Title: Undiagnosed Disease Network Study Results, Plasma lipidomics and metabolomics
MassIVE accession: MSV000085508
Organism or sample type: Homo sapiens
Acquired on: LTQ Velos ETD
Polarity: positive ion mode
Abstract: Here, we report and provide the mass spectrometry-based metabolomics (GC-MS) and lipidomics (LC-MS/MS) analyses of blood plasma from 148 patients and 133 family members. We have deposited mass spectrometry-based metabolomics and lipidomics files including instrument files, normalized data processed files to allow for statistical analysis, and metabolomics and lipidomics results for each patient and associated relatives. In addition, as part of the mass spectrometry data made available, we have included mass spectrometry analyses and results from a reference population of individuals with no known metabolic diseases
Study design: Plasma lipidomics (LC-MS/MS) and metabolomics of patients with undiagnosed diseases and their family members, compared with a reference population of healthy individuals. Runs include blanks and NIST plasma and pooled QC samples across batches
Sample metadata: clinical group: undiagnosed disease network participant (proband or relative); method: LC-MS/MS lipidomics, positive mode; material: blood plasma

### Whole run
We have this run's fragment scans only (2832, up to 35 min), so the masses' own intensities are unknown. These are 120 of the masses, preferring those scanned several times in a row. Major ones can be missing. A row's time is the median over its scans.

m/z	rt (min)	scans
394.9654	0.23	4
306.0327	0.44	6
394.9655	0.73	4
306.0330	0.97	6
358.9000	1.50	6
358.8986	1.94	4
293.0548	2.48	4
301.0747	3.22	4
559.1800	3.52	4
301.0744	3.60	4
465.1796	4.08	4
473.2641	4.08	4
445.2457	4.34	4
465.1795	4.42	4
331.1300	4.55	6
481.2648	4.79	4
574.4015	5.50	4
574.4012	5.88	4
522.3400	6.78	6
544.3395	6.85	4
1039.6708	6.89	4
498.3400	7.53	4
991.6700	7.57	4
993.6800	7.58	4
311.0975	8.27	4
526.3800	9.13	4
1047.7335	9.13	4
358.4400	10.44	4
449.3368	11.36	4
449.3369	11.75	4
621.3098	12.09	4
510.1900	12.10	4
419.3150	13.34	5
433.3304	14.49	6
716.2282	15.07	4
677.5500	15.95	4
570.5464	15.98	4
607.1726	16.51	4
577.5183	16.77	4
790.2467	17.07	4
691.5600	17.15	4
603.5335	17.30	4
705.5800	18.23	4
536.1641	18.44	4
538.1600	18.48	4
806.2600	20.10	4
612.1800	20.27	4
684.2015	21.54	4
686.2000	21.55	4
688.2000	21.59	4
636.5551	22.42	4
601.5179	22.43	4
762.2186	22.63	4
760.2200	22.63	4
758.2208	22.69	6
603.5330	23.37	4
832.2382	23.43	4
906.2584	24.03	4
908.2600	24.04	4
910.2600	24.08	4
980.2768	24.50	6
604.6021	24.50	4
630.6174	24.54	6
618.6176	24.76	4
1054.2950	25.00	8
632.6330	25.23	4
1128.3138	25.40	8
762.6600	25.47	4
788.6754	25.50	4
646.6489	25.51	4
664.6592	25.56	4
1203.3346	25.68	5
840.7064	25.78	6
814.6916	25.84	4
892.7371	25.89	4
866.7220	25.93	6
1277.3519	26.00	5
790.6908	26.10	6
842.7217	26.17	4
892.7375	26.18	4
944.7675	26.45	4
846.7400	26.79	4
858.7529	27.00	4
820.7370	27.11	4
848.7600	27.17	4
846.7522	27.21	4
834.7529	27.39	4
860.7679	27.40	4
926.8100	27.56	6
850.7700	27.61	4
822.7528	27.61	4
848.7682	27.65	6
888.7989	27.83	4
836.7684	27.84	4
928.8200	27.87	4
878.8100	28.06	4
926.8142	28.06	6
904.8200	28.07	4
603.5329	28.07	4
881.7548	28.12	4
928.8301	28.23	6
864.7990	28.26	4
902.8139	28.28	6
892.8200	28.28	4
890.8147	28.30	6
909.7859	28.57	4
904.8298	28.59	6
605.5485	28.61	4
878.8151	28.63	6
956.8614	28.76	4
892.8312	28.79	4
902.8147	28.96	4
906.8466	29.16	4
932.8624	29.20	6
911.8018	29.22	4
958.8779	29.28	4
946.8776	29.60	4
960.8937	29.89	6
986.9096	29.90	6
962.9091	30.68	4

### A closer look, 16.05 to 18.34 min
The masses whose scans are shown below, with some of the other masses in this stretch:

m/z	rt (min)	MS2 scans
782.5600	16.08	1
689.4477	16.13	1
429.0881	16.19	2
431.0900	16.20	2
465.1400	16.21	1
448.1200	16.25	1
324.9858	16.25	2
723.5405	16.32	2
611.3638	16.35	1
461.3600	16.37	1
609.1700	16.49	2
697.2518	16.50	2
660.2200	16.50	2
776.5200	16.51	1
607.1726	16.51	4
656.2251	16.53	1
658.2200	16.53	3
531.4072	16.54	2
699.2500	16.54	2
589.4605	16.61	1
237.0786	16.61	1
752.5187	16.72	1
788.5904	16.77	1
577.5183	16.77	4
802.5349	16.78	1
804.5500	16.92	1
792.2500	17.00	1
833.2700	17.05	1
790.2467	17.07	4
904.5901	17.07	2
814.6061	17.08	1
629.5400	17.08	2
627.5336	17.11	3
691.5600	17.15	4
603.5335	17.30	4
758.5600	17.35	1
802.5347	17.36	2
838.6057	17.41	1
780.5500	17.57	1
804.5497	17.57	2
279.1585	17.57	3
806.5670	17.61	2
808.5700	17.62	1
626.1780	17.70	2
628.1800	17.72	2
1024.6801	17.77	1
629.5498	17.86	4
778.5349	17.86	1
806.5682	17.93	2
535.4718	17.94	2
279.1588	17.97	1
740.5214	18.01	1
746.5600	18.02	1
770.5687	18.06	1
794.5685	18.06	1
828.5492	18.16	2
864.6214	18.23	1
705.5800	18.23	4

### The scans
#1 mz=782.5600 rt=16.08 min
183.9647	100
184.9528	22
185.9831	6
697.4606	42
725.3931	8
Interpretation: Best ion formula, uncertain: C44H79NO8P+. The selected precursor is its M+2 isotope peak. Estimated probability 0.54.

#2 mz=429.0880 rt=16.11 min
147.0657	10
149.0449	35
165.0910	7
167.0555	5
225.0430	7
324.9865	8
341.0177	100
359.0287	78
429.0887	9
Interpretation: Likely siloxane background ion. Estimated probability 0.95.

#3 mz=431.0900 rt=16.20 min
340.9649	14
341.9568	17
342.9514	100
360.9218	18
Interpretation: Likely inorganic or metal-containing ion. This scan alone may not settle the call. Estimated probability 0.78.

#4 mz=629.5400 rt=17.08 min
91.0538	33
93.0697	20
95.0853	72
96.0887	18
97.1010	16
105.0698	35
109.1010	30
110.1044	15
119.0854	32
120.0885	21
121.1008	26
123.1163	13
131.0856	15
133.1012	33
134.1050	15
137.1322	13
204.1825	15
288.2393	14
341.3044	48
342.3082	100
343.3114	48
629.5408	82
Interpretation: Best ion formula, uncertain: C41H71O4+. The selected precursor is its M+2 isotope peak. Estimated probability 0.81.

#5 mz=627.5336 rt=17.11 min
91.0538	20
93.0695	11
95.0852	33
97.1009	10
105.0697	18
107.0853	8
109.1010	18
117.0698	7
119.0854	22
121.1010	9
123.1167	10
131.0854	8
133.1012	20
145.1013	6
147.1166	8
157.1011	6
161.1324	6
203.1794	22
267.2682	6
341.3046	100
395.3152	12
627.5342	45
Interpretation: Best ion formula, uncertain: C41H71O4+.
Fragment ions: 627.5342 = C41H71O4+ (precursor); 395.3152 = C24H43O4+; 341.3046 = C21H41O3+; 267.2682 = C18H35O+; 203.1794 = C15H23+; 161.1324 = C12H17+; 157.1011 = C12H13+; 147.1166 = C11H15+; 145.1013 = C11H13+; 133.1012 = C10H13+; 131.0854 = C10H11+; 123.1167 = C9H15+; 121.1010 = C9H13+; 119.0854 = C9H11+; 117.0698 = C9H9+; 109.1010 = C8H13+; 107.0853 = C8H11+; 105.0697 = C8H9+; 97.1009 = C7H13+; 95.0852 = C7H11+; 93.0695 = C7H9+; 91.0538 = C7H7+

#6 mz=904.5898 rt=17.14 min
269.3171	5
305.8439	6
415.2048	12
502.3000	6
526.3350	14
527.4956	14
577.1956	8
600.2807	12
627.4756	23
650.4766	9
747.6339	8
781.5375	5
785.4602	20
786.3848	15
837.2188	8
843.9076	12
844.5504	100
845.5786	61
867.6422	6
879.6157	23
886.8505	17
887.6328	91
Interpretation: Best ion formula, uncertain: C47H87NO13P+.

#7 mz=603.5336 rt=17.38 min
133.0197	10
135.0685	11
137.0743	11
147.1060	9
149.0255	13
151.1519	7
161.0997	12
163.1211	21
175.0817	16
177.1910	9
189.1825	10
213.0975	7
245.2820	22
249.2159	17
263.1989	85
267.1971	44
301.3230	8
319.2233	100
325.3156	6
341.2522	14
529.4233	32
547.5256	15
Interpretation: Best ion formula, uncertain: C39H71O4+. This scan alone may not settle the call. Some main peaks are unassigned, so the spectrum may be mixed.

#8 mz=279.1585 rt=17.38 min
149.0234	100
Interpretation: C16H23O4+; most likely C16H22O4 as [M+H]+. No structure assigned. Estimated probability 0.77. Class: Benzene and substituted derivatives.
Fragment ions: 149.0234 = C8H5O3+
Possible structures for C16H22O4 [M+H]+ (probability): 0.27 Dibutyl phthalate, CCCCOC(=O)c1ccccc1C(=O)OCCCC; 0.06 Diisobutyl phthalate, CC(C)COC(=O)c1ccccc1C(=O)OCC(C)C; 0.05 Octyl hydrogen phthalate, CCCCCCCCOC(=O)c1ccccc1C(=O)O; 0.62 none of these

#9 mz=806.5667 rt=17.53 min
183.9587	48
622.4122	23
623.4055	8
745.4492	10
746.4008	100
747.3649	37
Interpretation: Best ion formula, uncertain: C46H81NO8P+. This scan alone may not settle the call. Some main peaks are unassigned, so the spectrum may be mixed.

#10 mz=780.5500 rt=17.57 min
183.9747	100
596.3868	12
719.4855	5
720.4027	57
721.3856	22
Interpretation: Best ion formula, uncertain: C44H79NO8P+. This scan alone may not settle the call. Some main peaks are unassigned, so the spectrum may be mixed.

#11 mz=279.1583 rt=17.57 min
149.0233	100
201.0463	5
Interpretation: C16H23O4+; most likely C16H22O4 as [M+H]+. No structure assigned. Estimated probability 0.88. Class: Benzene and substituted derivatives. This scan alone may not settle the call.
Fragment ions: 149.0233 = C8H5O3+

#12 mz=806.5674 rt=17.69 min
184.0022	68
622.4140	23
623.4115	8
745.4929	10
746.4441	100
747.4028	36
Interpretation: Ion formula C46H81NO8P+; adduct and structure open. This scan alone may not settle the call. Some main peaks are unassigned, so the spectrum may be mixed.

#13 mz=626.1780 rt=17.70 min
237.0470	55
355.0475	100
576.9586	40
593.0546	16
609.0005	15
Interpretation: Likely siloxane background ion. This scan alone may not settle the call. Estimated probability 0.93.

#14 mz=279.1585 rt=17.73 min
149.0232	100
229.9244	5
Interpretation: C16H23O4+; most likely C16H22O4 as [M+H]+. No structure assigned. Estimated probability 0.77. Class: Benzene and substituted derivatives.
Fragment ions: 149.0232 = C8H5O3+
Possible structures for C16H22O4 [M+H]+ (probability): 0.27 Dibutyl phthalate, CCCCOC(=O)c1ccccc1C(=O)OCCCC; 0.07 Octyl hydrogen phthalate, CCCCCCCCOC(=O)c1ccccc1C(=O)O; 0.07 Diisobutyl phthalate, CC(C)COC(=O)c1ccccc1C(=O)OCC(C)C; 0.59 none of these

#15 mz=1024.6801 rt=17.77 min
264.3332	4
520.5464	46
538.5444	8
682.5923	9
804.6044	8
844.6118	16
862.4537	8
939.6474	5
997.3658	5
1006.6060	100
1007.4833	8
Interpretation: Best ion formula, uncertain: C52H98NO18+. This scan alone may not settle the call. Some main peaks are unassigned, so the spectrum may be mixed.

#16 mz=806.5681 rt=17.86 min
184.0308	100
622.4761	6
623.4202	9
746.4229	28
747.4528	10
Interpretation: Likely the lipid PC 38:6 (C46H80NO8P, [M+H]+). Estimated probability 0.81.

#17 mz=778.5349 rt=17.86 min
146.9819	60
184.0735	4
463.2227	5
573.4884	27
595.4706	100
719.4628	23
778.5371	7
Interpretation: Best ion formula, uncertain: C42H78NNaO8P+. Estimated probability 0.51. Class: Glycerophospholipids.
Fragment ions: 778.5371 = C42H78NNaO8P+ (precursor); 719.4628 = C39H69NaO8P+ loss of C3H9N; 573.4884 = C37H65O4+; 463.2227 = C23H37NaO6P+; 146.9819 = C2H5NaO4P+

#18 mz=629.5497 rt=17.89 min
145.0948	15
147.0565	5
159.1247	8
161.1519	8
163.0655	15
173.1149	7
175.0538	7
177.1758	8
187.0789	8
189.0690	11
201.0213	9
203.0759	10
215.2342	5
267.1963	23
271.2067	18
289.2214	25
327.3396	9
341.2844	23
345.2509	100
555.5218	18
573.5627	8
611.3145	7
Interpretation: Best ion formula, uncertain: C41H73O4+. This scan alone may not settle the call. Some main peaks are unassigned, so the spectrum may be mixed.

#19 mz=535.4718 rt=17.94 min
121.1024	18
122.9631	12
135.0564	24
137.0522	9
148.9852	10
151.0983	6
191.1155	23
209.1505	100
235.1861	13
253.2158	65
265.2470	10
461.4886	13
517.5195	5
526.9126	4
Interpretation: Best ion formula, uncertain: C34H63O4+. This scan alone may not settle the call. Some main peaks are unassigned, so the spectrum may be mixed.

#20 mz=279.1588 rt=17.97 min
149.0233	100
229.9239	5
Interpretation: C16H23O4+; most likely C16H22O4 as [M+H]+. No structure assigned. Estimated probability 0.77. Class: Benzene and substituted derivatives.
Fragment ions: 149.0233 = C8H5O3+
Possible structures for C16H22O4 [M+H]+ (probability): 0.27 Dibutyl phthalate, CCCCOC(=O)c1ccccc1C(=O)OCCCC; 0.06 Diisobutyl phthalate, CC(C)COC(=O)c1ccccc1C(=O)OCC(C)C; 0.06 Octyl hydrogen phthalate, CCCCCCCCOC(=O)c1ccccc1C(=O)O; 0.61 none of these

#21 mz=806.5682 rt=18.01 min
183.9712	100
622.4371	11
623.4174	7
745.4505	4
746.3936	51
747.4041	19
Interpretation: Best ion formula, uncertain: C46H81NO8P+. Some main peaks are unassigned, so the spectrum may be mixed.

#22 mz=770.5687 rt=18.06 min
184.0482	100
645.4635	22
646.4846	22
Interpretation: Best ion formula, uncertain: C43H81NO8P+. This scan alone may not settle the call.

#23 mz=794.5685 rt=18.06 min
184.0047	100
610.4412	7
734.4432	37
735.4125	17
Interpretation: Best ion formula, uncertain: C45H81NO8P+. This scan alone may not settle the call.

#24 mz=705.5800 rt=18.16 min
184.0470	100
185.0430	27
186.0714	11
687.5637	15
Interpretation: Best ion formula, uncertain: C40H82O7P+. This scan alone may not settle the call. Some main peaks are unassigned, so the spectrum may be mixed.

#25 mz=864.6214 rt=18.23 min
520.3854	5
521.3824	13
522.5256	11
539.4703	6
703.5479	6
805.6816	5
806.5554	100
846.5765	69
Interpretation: Best ion formula, uncertain: C46H88NO13+. The selected precursor is its M+2 isotope peak.

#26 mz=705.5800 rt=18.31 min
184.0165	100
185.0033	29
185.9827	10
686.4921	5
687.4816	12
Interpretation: Best ion formula, uncertain: C40H82O7P+. This scan alone may not settle the call.

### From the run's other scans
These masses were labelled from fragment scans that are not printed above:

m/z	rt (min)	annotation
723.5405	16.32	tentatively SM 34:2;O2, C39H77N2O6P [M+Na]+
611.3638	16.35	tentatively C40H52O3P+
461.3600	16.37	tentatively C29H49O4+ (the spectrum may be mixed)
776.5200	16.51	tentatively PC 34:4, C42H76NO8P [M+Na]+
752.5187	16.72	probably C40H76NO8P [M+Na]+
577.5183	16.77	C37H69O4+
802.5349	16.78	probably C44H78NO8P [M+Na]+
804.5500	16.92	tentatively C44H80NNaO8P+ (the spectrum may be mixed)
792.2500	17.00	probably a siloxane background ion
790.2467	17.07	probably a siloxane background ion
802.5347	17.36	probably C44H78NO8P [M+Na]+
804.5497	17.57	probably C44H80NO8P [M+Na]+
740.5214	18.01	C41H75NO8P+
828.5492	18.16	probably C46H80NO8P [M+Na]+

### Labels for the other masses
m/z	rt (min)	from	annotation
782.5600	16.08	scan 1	perhaps an isotope peak of C44H79NO8P+
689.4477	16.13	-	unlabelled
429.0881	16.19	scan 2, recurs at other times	probably a siloxane background ion (perhaps background, or a peak's tail)
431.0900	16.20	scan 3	probably an inorganic or metal-containing ion
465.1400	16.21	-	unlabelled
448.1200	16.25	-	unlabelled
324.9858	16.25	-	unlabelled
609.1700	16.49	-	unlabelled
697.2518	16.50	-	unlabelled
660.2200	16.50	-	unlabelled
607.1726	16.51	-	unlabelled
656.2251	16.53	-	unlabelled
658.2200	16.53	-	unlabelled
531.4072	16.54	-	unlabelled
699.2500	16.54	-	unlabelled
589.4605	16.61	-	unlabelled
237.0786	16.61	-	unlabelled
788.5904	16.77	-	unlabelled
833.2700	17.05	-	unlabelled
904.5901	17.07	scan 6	tentatively C47H87NO13P+
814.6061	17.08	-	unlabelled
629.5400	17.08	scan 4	perhaps an isotope peak of C41H71O4+
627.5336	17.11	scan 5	tentatively C41H71O4+
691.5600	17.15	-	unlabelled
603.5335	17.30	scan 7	tentatively C39H71O4+ (the spectrum may be mixed)
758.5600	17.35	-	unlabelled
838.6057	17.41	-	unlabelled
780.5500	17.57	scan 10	tentatively C44H79NO8P+ (the spectrum may be mixed)
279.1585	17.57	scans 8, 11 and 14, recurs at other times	probably C16H22O4 [M+H]+ (perhaps background, or a peak's tail)
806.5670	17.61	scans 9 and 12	tentatively C46H81NO8P+ (the spectrum may be mixed)
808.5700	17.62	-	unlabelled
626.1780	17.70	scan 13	probably a siloxane background ion
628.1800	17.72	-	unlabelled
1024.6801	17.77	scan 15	tentatively C52H98NO18+ (the spectrum may be mixed)
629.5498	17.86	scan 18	tentatively C41H73O4+ (the spectrum may be mixed)
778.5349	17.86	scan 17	tentatively C42H78NNaO8P+
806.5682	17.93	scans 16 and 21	likely PC 38:6, C46H80NO8P [M+H]+
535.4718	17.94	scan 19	tentatively C34H63O4+ (the spectrum may be mixed)
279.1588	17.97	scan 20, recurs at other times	probably C16H22O4 [M+H]+ (perhaps background, or a peak's tail)
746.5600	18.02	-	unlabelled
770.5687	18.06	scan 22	tentatively C43H81NO8P+
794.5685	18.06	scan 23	tentatively C45H81NO8P+
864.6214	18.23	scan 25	perhaps an isotope peak of C46H88NO13+
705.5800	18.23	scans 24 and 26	tentatively C40H82O7P+ (the spectrum may be mixed)